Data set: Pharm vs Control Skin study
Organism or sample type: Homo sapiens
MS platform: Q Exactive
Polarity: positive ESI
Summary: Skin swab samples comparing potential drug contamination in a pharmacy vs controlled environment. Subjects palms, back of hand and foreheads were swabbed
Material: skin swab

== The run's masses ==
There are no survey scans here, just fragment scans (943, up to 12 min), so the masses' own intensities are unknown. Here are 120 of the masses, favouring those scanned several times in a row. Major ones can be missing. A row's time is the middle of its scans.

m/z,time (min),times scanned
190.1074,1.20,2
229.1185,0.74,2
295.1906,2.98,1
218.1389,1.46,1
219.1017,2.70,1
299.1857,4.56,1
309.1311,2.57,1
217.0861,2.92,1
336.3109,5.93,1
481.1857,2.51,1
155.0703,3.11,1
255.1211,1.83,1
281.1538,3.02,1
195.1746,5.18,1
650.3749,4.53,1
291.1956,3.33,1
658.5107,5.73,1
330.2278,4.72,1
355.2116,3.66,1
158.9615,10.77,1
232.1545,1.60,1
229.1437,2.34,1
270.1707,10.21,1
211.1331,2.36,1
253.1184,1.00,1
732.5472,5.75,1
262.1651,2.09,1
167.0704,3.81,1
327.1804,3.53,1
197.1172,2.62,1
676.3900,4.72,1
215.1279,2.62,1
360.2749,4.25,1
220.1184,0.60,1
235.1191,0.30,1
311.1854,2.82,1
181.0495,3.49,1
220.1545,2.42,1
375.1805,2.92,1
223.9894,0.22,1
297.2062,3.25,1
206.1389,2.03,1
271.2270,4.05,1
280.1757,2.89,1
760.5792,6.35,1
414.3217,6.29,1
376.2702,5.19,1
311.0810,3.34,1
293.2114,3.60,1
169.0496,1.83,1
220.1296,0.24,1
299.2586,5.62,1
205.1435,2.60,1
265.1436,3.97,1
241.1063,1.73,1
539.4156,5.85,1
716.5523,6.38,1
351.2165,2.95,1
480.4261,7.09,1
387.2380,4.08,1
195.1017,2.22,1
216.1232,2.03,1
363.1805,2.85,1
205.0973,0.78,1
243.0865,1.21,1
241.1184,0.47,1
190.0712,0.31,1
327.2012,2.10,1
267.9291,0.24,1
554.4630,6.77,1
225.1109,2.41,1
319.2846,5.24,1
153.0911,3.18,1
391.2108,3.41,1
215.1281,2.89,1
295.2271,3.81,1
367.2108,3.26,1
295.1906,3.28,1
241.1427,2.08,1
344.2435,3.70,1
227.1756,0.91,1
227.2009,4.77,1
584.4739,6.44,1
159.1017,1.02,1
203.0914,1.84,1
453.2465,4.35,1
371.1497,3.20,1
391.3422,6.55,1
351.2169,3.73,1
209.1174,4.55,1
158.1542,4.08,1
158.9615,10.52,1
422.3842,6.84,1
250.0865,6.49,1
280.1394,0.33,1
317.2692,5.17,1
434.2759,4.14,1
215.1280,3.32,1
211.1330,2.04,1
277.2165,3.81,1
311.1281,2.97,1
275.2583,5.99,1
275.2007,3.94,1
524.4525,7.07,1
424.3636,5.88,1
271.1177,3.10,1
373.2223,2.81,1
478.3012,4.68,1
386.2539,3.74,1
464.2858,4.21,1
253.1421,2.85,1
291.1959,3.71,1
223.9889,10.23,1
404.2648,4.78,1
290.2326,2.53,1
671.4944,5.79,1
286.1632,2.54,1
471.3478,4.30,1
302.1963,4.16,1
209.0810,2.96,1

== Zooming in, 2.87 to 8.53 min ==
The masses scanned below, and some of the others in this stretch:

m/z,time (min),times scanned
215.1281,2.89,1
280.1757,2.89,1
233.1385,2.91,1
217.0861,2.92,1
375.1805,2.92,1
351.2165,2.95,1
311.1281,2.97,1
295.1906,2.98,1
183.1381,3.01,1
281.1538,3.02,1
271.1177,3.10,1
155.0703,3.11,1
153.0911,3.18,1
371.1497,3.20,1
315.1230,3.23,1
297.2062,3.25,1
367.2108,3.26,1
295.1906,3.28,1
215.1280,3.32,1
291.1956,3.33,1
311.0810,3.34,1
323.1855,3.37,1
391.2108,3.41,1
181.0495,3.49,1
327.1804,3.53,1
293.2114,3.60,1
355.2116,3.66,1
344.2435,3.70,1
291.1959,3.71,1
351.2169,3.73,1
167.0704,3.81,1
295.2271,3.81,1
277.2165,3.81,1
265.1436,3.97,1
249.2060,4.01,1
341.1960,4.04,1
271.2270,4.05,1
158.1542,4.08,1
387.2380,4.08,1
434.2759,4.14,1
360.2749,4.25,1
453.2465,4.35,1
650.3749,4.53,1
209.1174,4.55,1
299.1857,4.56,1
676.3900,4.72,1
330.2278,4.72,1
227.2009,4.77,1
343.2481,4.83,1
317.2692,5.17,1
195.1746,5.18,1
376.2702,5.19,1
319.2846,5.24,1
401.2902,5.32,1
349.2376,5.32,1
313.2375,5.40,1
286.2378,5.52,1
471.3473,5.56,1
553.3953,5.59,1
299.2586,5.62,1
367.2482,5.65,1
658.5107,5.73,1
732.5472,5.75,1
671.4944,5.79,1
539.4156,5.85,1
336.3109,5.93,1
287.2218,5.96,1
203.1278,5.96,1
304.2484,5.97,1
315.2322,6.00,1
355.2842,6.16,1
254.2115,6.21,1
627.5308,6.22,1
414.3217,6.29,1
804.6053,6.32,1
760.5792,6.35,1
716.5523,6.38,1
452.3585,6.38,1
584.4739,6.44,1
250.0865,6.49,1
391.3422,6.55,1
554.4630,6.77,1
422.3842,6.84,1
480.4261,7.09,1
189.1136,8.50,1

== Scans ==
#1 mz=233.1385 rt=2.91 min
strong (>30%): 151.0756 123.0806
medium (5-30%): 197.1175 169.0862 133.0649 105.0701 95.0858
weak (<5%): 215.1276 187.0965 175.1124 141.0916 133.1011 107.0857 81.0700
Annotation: Ion C11H21O5+, likely [M+H]+ of C11H20O5; structure open. (p = 0.96).
Fragment ions:
- m/z 95.0858 C7H11+
- m/z 105.0701 C8H9+
- m/z 133.0649 C9H9O+
- m/z 151.0756 C9H11O2+
- m/z 169.0862 C9H13O3+
- m/z 197.1175 C11H17O3+

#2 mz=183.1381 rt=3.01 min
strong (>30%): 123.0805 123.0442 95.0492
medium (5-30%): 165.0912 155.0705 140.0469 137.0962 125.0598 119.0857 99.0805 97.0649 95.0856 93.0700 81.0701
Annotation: The ion is C11H19O2+. (p = 1.00).
Fragment ions:
- m/z 81.0701 C6H9+
- m/z 93.0700 C7H9+
- m/z 95.0492 C6H7O+
- m/z 95.0856 C7H11+
- m/z 97.0649 C6H9O+
- m/z 99.0805 C6H11O+
- m/z 119.0857 C9H11+
- m/z 125.0598 C7H9O2+
- m/z 137.0962 C9H13O+

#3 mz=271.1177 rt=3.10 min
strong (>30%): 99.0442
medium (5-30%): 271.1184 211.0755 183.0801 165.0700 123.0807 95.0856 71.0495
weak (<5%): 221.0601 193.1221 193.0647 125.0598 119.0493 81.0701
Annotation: The ion is C13H19O6+. This ion alone may not settle the call. (p = 0.90).
Fragment ions:
- m/z 71.0495 C4H7O+
- m/z 81.0701 C6H9+
- m/z 95.0856 C7H11+
- m/z 99.0442 C5H7O2+
- m/z 271.1184 precursor

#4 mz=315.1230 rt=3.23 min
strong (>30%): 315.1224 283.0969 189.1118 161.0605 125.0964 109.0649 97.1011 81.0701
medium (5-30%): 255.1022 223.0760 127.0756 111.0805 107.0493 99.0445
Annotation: The ion is C18H19O5+. (p = 0.93).
Fragment ions:
- m/z 81.0701 C6H9+
- m/z 97.1011 C7H13+
- m/z 99.0445 C5H7O2+
- m/z 107.0493 C7H7O+
- m/z 109.0649 C7H9O+
- m/z 111.0805 C7H11O+
- m/z 125.0964 C8H13O+
- m/z 127.0756 C7H11O2+
- m/z 161.0605 C10H9O2+
- m/z 223.0760 C15H11O2+
- m/z 255.1022 C16H15O3+
- m/z 283.0969 C17H15O4+
- m/z 315.1224 precursor

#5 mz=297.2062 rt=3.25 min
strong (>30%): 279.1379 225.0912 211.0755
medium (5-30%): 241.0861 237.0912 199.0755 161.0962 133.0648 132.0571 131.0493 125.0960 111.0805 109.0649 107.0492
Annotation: Ion formula probably C17H29O4+. A better scan would help confirm this. Some main peaks are unassigned, so the spectrum may be mixed.

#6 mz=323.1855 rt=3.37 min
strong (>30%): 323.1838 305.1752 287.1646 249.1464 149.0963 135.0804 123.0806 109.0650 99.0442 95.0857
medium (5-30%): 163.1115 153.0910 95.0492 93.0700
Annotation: The ion is C18H27O5+. (p = 0.94).
Fragment ions:
- m/z 93.0700 C7H9+
- m/z 95.0492 C6H7O+
- m/z 95.0857 C7H11+
- m/z 99.0442 C5H7O2+
- m/z 109.0650 C7H9O+
- m/z 135.0804 C9H11O+
- m/z 149.0963 C10H13O+
- m/z 153.0910 C9H13O2+
- m/z 163.1115 C11H15O+
- m/z 287.1646 C18H23O3+
- m/z 305.1752 C18H25O4+
- m/z 323.1838 precursor

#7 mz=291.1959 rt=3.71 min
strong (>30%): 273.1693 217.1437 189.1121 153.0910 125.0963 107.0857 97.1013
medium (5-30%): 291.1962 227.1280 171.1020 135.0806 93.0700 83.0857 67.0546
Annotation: Ion formula probably C18H27O3+. This ion alone may not settle the call. (p = 0.89).
Fragment ions:
- m/z 67.0546 C5H7+
- m/z 83.0857 C6H11+
- m/z 93.0700 C7H9+
- m/z 97.1013 C7H13+
- m/z 107.0857 C8H11+
- m/z 125.0963 C8H13O+
- m/z 135.0806 C9H11O+
- m/z 153.0910 C9H13O2+
- m/z 171.1020 C9H15O3+
- m/z 291.1962 precursor

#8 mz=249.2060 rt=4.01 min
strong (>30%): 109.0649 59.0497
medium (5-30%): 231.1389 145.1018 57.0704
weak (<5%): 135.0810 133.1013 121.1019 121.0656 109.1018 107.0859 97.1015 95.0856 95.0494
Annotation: Ion C13H29O4+, likely [M+H]+ of C13H28O4; structure open. (p = 0.96). Likely class: Organooxygen compounds.
Fragment ions:
- m/z 57.0704 C4H9+
- m/z 59.0497 C3H7O+
- m/z 95.0856 C7H11+
- m/z 107.0859 C8H11+
- m/z 109.0649 C7H9O+

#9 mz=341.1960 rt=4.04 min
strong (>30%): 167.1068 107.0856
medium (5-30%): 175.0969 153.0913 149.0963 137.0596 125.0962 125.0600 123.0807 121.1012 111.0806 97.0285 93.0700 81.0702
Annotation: The ion is C18H29O6+. (p = 0.97).
Fragment ions:
- m/z 81.0702 C6H9+
- m/z 93.0700 C7H9+
- m/z 97.0285 C5H5O2+
- m/z 107.0856 C8H11+
- m/z 111.0806 C7H11O+
- m/z 121.1012 C9H13+
- m/z 125.0600 C7H9O2+
- m/z 125.0962 C8H13O+
- m/z 137.0596 C8H9O2+
- m/z 149.0963 C10H13O+
- m/z 153.0913 C9H13O2+
- m/z 167.1068 C10H15O2+
- m/z 175.0969 C8H15O4+

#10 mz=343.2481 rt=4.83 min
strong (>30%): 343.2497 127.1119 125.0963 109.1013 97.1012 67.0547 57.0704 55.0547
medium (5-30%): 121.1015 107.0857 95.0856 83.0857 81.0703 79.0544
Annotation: The ion is C19H35O5+. (p = 1.00).
Fragment ions:
- m/z 55.0547 C4H7+
- m/z 57.0704 C4H9+
- m/z 67.0547 C5H7+
- m/z 79.0544 C6H7+
- m/z 81.0703 C6H9+
- m/z 83.0857 C6H11+
- m/z 95.0856 C7H11+
- m/z 97.1012 C7H13+
- m/z 107.0857 C8H11+
- m/z 109.1013 C8H13+
- m/z 121.1015 C9H13+
- m/z 125.0963 C8H13O+
- m/z 127.1119 C8H15O+
- m/z 343.2497 precursor

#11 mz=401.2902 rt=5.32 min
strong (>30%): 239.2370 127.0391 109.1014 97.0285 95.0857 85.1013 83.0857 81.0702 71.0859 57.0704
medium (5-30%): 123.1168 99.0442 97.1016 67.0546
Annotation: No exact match. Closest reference: Ascorbyl palmitate, CCCCCCCCCCCCCCCC(=O)OCC(O)C1OC(=O)C(O)=C1O ([M+H]+ 415.2690), shifted by -13.9793 (+H2 -O). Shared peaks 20, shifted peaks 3. Likely C22H40O6, observed as [M+H]+. Reads as a carbonyl reduced to CH2. The formula is firmer than the structure.
Fragment ions:
- m/z 57.0704 C4H9+
- m/z 67.0546 C5H7+
- m/z 71.0859 C5H11+
- m/z 81.0702 C6H9+
- m/z 83.0857 C6H11+
- m/z 85.1013 C6H13+
- m/z 95.0857 C7H11+
- m/z 97.0285 C5H5O2+
- m/z 97.1016 C7H13+
- m/z 99.0442 C5H7O2+
- m/z 109.1014 C8H13+
- m/z 123.1168 C9H15+
- m/z 127.0391 C6H7O3+
- m/z 239.2370 C16H31O+

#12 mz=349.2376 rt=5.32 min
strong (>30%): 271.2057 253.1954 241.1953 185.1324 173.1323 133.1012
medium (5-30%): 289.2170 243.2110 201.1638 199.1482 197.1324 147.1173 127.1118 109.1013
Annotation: The ion is C21H33O4+. (p = 1.00).
Fragment ions:
- m/z 109.1013 C8H13+
- m/z 127.1118 C8H15O+
- m/z 133.1012 C10H13+
- m/z 147.1173 C11H15+
- m/z 173.1323 C13H17+
- m/z 185.1324 C14H17+
- m/z 199.1482 C15H19+
- m/z 201.1638 C15H21+
- m/z 241.1953 C18H25+
- m/z 243.2110 C18H27+
- m/z 253.1954 C19H25+
- m/z 271.2057 C19H27O+
- m/z 289.2170 C19H29O2+

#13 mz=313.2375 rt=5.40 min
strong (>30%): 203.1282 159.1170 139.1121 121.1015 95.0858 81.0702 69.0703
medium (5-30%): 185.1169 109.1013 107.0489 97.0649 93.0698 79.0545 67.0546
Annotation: The ion is C18H33O4+. (p = 1.00).
Fragment ions:
- m/z 67.0546 C5H7+
- m/z 69.0703 C5H9+
- m/z 79.0545 C6H7+
- m/z 81.0702 C6H9+
- m/z 93.0698 C7H9+
- m/z 95.0858 C7H11+
- m/z 97.0649 C6H9O+
- m/z 107.0489 C7H7O+
- m/z 109.1013 C8H13+
- m/z 121.1015 C9H13+
- m/z 139.1121 C9H15O+
- m/z 159.1170 C12H15+
- m/z 185.1169 C10H17O3+
- m/z 203.1282 C10H19O4+

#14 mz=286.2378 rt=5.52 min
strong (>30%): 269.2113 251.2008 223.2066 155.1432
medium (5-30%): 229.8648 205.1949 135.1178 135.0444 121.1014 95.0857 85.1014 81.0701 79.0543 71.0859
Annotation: Ion C16H32NO3+, likely [M+NH4]+ of C16H28O3; structure open. (p = 0.83).
Fragment ions:
- m/z 71.0859 C5H11+
- m/z 79.0543 C6H7+
- m/z 81.0701 C6H9+
- m/z 85.1014 C6H13+
- m/z 95.0857 C7H11+
- m/z 121.1014 C9H13+
- m/z 135.1178 C10H15+
- m/z 155.1432 C10H19O+
- m/z 205.1949 C15H25+
- m/z 223.2066 C15H27O+
- m/z 251.2008 C16H27O2+
- m/z 269.2113 C16H29O3+

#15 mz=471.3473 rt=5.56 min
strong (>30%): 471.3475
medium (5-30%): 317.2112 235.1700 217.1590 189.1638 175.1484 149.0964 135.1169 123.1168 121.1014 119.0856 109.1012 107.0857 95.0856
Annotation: Level 2: enoxolone | C30H46O4 | [M+H]+ | CC1(C(=O)O)CCC2(C)CCC3(C)C(=CC(=O)C4C5(C)CCC(O)C(C)(C)C5CCC43C)C2C1 The spectrum does not separate it from CC1(C(=O)O)CCC2(C)CCC3(C)C(=C2C1)CC(=O)C1C2(C)CCC(O)C(C)(C)C2CCC13C. Compound class: Lipids and lipid-like molecules > Prenol lipids.
Fragment ions:
- m/z 95.0856 C7H11+
- m/z 107.0857 C8H11+
- m/z 109.1012 C8H13+
- m/z 119.0856 C9H11+
- m/z 121.1014 C9H13+
- m/z 123.1168 C9H15+
- m/z 135.1169 C10H15+
- m/z 149.0964 C10H13O+
- m/z 175.1484 C13H19+
- m/z 189.1638 C14H21+
- m/z 217.1590 C15H21O+
- m/z 235.1700 C15H23O2+
- m/z 317.2112 C20H29O3+
- m/z 471.3475 precursor

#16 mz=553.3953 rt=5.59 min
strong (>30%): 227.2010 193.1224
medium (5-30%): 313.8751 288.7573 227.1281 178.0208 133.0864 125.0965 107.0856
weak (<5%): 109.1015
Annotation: Ion formula probably C28H57O10+. This ion alone may not settle the call. (p = 0.83).
Fragment ions:
- m/z 107.0856 C8H11+
- m/z 109.1015 C8H13+
- m/z 125.0965 C8H13O+
- m/z 133.0864 C6H13O3+
- m/z 193.1224 C12H17O2+
- m/z 227.1281 C12H19O4+
- m/z 227.2010 C14H27O2+

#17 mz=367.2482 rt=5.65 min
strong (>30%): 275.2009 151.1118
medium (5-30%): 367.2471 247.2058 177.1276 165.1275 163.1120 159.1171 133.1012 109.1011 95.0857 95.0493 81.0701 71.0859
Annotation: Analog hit: FA 18:2;O3 | [M+H-H2O]+ | delta +56.0262 | +C3H4O. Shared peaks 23, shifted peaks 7. That gives C21H35O5+. The formula is firmer than the structure.
Fragment ions:
- m/z 81.0701 C6H9+
- m/z 95.0493 C6H7O+
- m/z 95.0857 C7H11+
- m/z 109.1011 C8H13+
- m/z 133.1012 C10H13+
- m/z 151.1118 C10H15O+
- m/z 159.1171 C12H15+
- m/z 163.1120 C11H15O+
- m/z 165.1275 C11H17O+
- m/z 177.1276 C12H17O+
- m/z 275.2009 C18H27O2+
- m/z 367.2471 precursor

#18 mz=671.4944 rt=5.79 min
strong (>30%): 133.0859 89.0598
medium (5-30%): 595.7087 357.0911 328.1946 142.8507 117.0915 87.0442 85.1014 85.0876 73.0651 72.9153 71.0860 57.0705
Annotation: Tentatively CCCCCCCCCCCCOCCOCCOCCOCCOCCOCCOCCOCCOCCOCCOCCO or a related isomer (C34H70O12, [M+H]+). (p = 0.51). Likely class: Organooxygen compounds.
Fragment ions:
- m/z 57.0705 C4H9+
- m/z 71.0860 C5H11+
- m/z 73.0651 C4H9O+
- m/z 85.1014 C6H13+
- m/z 87.0442 C4H7O2+
- m/z 89.0598 C4H9O2+
- m/z 117.0915 C6H13O2+
- m/z 133.0859 C6H13O3+

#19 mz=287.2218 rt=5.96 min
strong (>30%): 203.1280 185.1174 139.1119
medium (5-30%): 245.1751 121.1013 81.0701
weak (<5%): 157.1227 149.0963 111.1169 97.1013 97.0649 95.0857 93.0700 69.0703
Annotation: Ion C16H31O4+, likely [M+H]+ of C16H30O4; structure open. (p = 0.99). Likely class: Fatty Acyls.
Fragment ions:
- m/z 81.0701 C6H9+
- m/z 121.1013 C9H13+
- m/z 139.1119 C9H15O+
- m/z 149.0963 C10H13O+
- m/z 185.1174 C10H17O3+
- m/z 203.1280 C10H19O4+
- m/z 245.1751 C13H25O4+

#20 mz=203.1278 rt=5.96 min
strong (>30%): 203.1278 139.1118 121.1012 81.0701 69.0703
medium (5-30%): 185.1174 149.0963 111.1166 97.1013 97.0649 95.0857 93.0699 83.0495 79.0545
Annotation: Putatively Sebacic acid (C10H18O4, [M+H]+): O=C(O)CCCCCCCCC(=O)O In shorthand, FA 10:1;O2. (Lipids and lipid-like molecules > Fatty Acyls).
Fragment ions:
- m/z 69.0703 C5H9+
- m/z 79.0545 C6H7+
- m/z 81.0701 C6H9+
- m/z 83.0495 C5H7O+
- m/z 93.0699 C7H9+
- m/z 95.0857 C7H11+
- m/z 97.0649 C6H9O+
- m/z 97.1013 C7H13+
- m/z 111.1166 C8H15+
- m/z 121.1012 C9H13+
- m/z 139.1118 C9H15O+
- m/z 149.0963 C10H13O+
- m/z 203.1278 precursor

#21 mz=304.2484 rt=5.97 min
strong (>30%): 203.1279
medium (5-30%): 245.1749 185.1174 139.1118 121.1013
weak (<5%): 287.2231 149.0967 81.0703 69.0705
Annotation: Appears at about the same time as scan 19, and the two masses fit one molecule, C16H30O4, as [M+H]+ there and [M+NH4]+ here. [M+NH4]+ of C16H30O4, probably Diisopropyl sebacate, CC(C)OC(=O)CCCCCCCCC(=O)OC(C)C. (p = 0.78). Likely class: Fatty Acyls.
Fragment ions:
- m/z 121.1013 C9H13+
- m/z 139.1118 C9H15O+
- m/z 203.1279 C10H19O4+
- m/z 245.1749 C13H25O4+
Structure candidates for C16H30O4 [M+NH4]+, most likely first:
- Diisopropyl sebacate, CC(C)OC(=O)CCCCCCCCC(=O)OC(C)C 78%
- none of these 22%

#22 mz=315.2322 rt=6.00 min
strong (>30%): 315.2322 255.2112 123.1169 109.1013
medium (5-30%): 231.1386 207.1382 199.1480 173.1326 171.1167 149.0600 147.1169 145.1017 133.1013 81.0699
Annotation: The ion is C21H31O2+. (p = 1.00). Likely class: Prenol lipids.
Fragment ions:
- m/z 81.0699 C6H9+
- m/z 109.1013 C8H13+
- m/z 123.1169 C9H15+
- m/z 133.1013 C10H13+
- m/z 145.1017 C11H13+
- m/z 147.1169 C11H15+
- m/z 149.0600 C9H9O2+
- m/z 171.1167 C13H15+
- m/z 173.1326 C13H17+
- m/z 199.1480 C15H19+
- m/z 207.1382 C13H19O2+
- m/z 231.1386 C15H19O2+
- m/z 255.2112 C19H27+
- m/z 315.2322 precursor

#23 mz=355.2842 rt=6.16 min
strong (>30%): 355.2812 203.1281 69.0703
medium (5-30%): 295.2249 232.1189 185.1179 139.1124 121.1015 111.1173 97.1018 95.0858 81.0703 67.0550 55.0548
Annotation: Ion formula probably C21H39O4+. (p = 0.65).
Fragment ions:
- m/z 55.0548 C4H7+
- m/z 67.0550 C5H7+
- m/z 69.0703 C5H9+
- m/z 81.0703 C6H9+
- m/z 95.0858 C7H11+
- m/z 97.1018 C7H13+
- m/z 111.1173 C8H15+
- m/z 121.1015 C9H13+
- m/z 139.1124 C9H15O+
- m/z 185.1179 C10H17O3+
- m/z 203.1281 C10H19O4+
- m/z 355.2812 precursor

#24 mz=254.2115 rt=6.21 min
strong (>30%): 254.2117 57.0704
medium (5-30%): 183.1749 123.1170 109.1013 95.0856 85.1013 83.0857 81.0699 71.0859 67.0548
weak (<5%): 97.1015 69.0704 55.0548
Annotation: The ion is C15H28NO2+. (p = 1.00).
Fragment ions:
- m/z 55.0548 C4H7+
- m/z 57.0704 C4H9+
- m/z 67.0548 C5H7+
- m/z 69.0704 C5H9+
- m/z 71.0859 C5H11+
- m/z 81.0699 C6H9+
- m/z 83.0857 C6H11+
- m/z 85.1013 C6H13+
- m/z 95.0856 C7H11+
- m/z 97.1015 C7H13+
- m/z 109.1013 C8H13+
- m/z 123.1170 C9H15+
- m/z 183.1749 C12H23O+
- m/z 254.2117 precursor

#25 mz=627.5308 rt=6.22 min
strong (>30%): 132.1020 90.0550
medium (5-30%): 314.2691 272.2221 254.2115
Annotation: The ion is C36H71N2O6+. (p = 0.98). Likely class: Carboxylic acids and derivatives.
Fragment ions:
- m/z 90.0550 C3H8NO2+
- m/z 132.1020 C6H14NO2+
- m/z 254.2115 C15H28NO2+
- m/z 272.2221 C15H30NO3+
- m/z 314.2691 C18H36NO3+

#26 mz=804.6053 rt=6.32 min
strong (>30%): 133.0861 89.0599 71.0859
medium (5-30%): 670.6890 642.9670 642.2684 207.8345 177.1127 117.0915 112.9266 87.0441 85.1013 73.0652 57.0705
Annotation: Ion C40H86NO14+, likely [M+NH4]+ of C40H82O14; structure open. (p = 0.93). Likely class: Organooxygen compounds.
Fragment ions:
- m/z 57.0705 C4H9+
- m/z 71.0859 C5H11+
- m/z 73.0652 C4H9O+
- m/z 85.1013 C6H13+
- m/z 87.0441 C4H7O2+
- m/z 89.0599 C4H9O2+
- m/z 117.0915 C6H13O2+
- m/z 133.0861 C6H13O3+
- m/z 177.1127 C8H17O4+
Structure candidates for C40H82O14 [M+NH4]+, most likely first:
- CCCCCCCCCCCCCCOCCOCCOCCOCCOCCOCCOCCOCCOCCOCCOCCOCCOCCO 51%
- none of these 49%

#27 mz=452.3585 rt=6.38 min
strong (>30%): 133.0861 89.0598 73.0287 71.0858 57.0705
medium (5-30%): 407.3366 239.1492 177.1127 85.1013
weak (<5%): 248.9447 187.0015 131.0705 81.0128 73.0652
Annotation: Ion C23H50NO7+, likely [M+NH4]+ of C23H46O7; structure open. (p = 0.87). Likely class: Carboxylic acids and derivatives.
Fragment ions:
- m/z 57.0705 C4H9+
- m/z 71.0858 C5H11+
- m/z 73.0287 C3H5O2+
- m/z 73.0652 C4H9O+
- m/z 85.1013 C6H13+
- m/z 89.0598 C4H9O2+
- m/z 133.0861 C6H13O3+
- m/z 177.1127 C8H17O4+
- m/z 239.1492 C10H23O6+
- m/z 407.3366 C22H47O6+
Structure candidates for C23H46O7 [M+NH4]+, most likely first:
- CCCCCCCCCCCCOCCOCCOCCOCCOCCOC=O (in silico) 9%
- C=CCCCCCCCCCOCCOCCOCCOCCOCCOCCO 7%
- none of these 84%

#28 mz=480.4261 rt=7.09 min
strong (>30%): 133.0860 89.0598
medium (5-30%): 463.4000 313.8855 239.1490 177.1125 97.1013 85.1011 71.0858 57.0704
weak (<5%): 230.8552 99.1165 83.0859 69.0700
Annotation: Ion C26H58NO6+, likely [M+NH4]+ of C26H54O6; structure open. (p = 0.97). Likely class: Organooxygen compounds.
Fragment ions:
- m/z 57.0704 C4H9+
- m/z 71.0858 C5H11+
- m/z 85.1011 C6H13+
- m/z 97.1013 C7H13+
- m/z 239.1490 C10H23O6+
- m/z 463.4000 C26H55O6+
Structure candidates for C26H54O6 [M+NH4]+, most likely first:
- 2-[2-[2-[2-(2-hexadecoxyethoxy)ethoxy]ethoxy]ethoxy]ethanol, CCCCCCCCCCCCCCCCOCCOCCOCCOCCOCCO 48%
- none of these 52%

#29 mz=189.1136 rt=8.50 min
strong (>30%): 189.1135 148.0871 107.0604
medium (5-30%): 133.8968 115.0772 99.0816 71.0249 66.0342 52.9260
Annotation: The ion is C10H13N4+. (p = 1.00).
Fragment ions:
- m/z 66.0342 C4H4N+
- m/z 107.0604 C6H7N2+
- m/z 148.0871 C8H10N3+
- m/z 189.1135 precursor

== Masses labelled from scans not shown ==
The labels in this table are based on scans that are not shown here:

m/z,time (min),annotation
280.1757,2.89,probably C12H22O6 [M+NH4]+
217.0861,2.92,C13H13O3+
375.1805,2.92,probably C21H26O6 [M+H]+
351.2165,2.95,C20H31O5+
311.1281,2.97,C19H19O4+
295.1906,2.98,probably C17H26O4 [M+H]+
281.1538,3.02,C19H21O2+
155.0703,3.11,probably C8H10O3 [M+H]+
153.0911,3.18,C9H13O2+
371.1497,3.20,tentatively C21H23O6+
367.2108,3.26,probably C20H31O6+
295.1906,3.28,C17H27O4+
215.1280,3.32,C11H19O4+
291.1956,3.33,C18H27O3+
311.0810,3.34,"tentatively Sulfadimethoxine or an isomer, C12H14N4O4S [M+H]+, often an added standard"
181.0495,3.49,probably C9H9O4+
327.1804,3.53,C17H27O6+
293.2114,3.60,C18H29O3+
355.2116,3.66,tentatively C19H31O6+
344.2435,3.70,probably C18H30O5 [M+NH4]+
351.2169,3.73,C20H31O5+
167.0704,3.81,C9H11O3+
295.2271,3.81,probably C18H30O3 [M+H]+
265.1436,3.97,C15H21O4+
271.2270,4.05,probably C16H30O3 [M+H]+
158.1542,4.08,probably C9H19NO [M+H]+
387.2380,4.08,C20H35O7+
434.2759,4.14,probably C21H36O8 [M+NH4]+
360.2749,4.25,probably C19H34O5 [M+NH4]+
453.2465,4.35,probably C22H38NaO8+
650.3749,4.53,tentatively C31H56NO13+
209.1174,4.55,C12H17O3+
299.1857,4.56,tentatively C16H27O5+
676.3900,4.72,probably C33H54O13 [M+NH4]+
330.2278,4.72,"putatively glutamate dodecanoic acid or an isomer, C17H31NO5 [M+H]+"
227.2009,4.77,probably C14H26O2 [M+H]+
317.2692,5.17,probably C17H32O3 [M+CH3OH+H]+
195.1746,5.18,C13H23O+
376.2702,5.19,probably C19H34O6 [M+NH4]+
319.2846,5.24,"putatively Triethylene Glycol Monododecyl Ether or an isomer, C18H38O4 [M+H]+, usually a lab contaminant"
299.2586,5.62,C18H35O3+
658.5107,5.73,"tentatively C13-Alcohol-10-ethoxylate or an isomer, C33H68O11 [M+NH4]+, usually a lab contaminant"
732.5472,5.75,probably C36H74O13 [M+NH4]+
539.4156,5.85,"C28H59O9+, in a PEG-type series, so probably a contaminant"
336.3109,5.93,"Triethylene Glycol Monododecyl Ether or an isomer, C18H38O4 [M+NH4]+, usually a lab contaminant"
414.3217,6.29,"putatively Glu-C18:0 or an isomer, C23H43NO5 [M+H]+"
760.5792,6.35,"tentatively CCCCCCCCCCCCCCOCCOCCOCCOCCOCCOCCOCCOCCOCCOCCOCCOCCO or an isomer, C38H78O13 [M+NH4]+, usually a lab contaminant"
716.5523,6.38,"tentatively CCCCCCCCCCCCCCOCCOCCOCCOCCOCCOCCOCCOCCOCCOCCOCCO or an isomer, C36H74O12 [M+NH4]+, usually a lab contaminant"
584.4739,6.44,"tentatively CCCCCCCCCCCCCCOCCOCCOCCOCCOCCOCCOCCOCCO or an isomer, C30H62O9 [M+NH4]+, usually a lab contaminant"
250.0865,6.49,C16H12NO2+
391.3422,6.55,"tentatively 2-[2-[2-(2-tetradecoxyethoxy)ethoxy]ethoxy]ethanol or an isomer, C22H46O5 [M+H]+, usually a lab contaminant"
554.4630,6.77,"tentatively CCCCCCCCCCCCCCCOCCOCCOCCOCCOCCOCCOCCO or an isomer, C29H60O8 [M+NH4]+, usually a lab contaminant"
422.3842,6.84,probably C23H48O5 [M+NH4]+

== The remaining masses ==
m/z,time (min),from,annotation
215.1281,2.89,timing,probably [M+H-H2O]+ of the molecule that gives 233.1385 (C11H20O5)
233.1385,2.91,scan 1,probably C11H20O5 [M+H]+
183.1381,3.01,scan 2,C11H19O2+
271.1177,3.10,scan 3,probably C13H19O6+
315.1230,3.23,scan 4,C18H19O5+
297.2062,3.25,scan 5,tentatively C17H29O4+ (the spectrum may be mixed)
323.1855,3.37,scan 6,C18H27O5+
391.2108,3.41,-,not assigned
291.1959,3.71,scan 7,tentatively C18H27O3+
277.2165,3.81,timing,probably [M+H-H2O]+ of the molecule that gives 295.2271 (C18H30O3)
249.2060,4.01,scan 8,probably C13H28O4 [M+H]+
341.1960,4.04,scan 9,C18H29O6+
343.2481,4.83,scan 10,C19H35O5+
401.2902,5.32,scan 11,probably C22H40O6 [M+H]+
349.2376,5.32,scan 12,C21H33O4+
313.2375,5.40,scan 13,C18H33O4+
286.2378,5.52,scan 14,probably C16H28O3 [M+NH4]+
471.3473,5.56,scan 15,"putatively enoxolone or an isomer, C30H46O4 [M+H]+"
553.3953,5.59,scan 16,tentatively C28H57O10+
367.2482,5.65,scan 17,C21H35O5+
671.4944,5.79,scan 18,"tentatively CCCCCCCCCCCCOCCOCCOCCOCCOCCOCCOCCOCCOCCOCCOCCO or an isomer, C34H70O12 [M+H]+, usually a lab contaminant"
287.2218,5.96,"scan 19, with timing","probably [M+H]+ of the molecule that gives 304.2484 (likely Diisopropyl sebacate), usually a lab contaminant"
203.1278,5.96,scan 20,"putatively Sebacic acid, C10H18O4 [M+H]+"
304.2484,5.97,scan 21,"likely Diisopropyl sebacate, C16H30O4 [M+NH4]+, usually a lab contaminant"
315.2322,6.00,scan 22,C21H31O2+
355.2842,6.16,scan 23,tentatively C21H39O4+
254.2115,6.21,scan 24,C15H28NO2+
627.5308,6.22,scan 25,C36H71N2O6+
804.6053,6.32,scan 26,"probably C40H82O14 [M+NH4]+, in a PEG-type series, so probably a contaminant"
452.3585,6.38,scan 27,probably C23H46O7 [M+NH4]+
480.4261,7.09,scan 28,"probably C26H54O6 [M+NH4]+, in a PEG-type series, so probably a contaminant"
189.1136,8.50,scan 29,C10H13N4+

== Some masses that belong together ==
- At 2.91 min, 2 masses probably come from one molecule, C11H20O5: 233.1385 [M+H]+ and 215.1281 [M+H-H2O]+.
- At 3.81 min, 2 masses probably come from one molecule, C18H30O3: 295.2271 [M+H]+ and 277.2165 [M+H-H2O]+.
- At 5.97 min, 2 masses probably come from one molecule, likely Diisopropyl sebacate (C16H30O4), usually a lab contaminant: 304.2484 [M+NH4]+ and 287.2218 [M+H]+.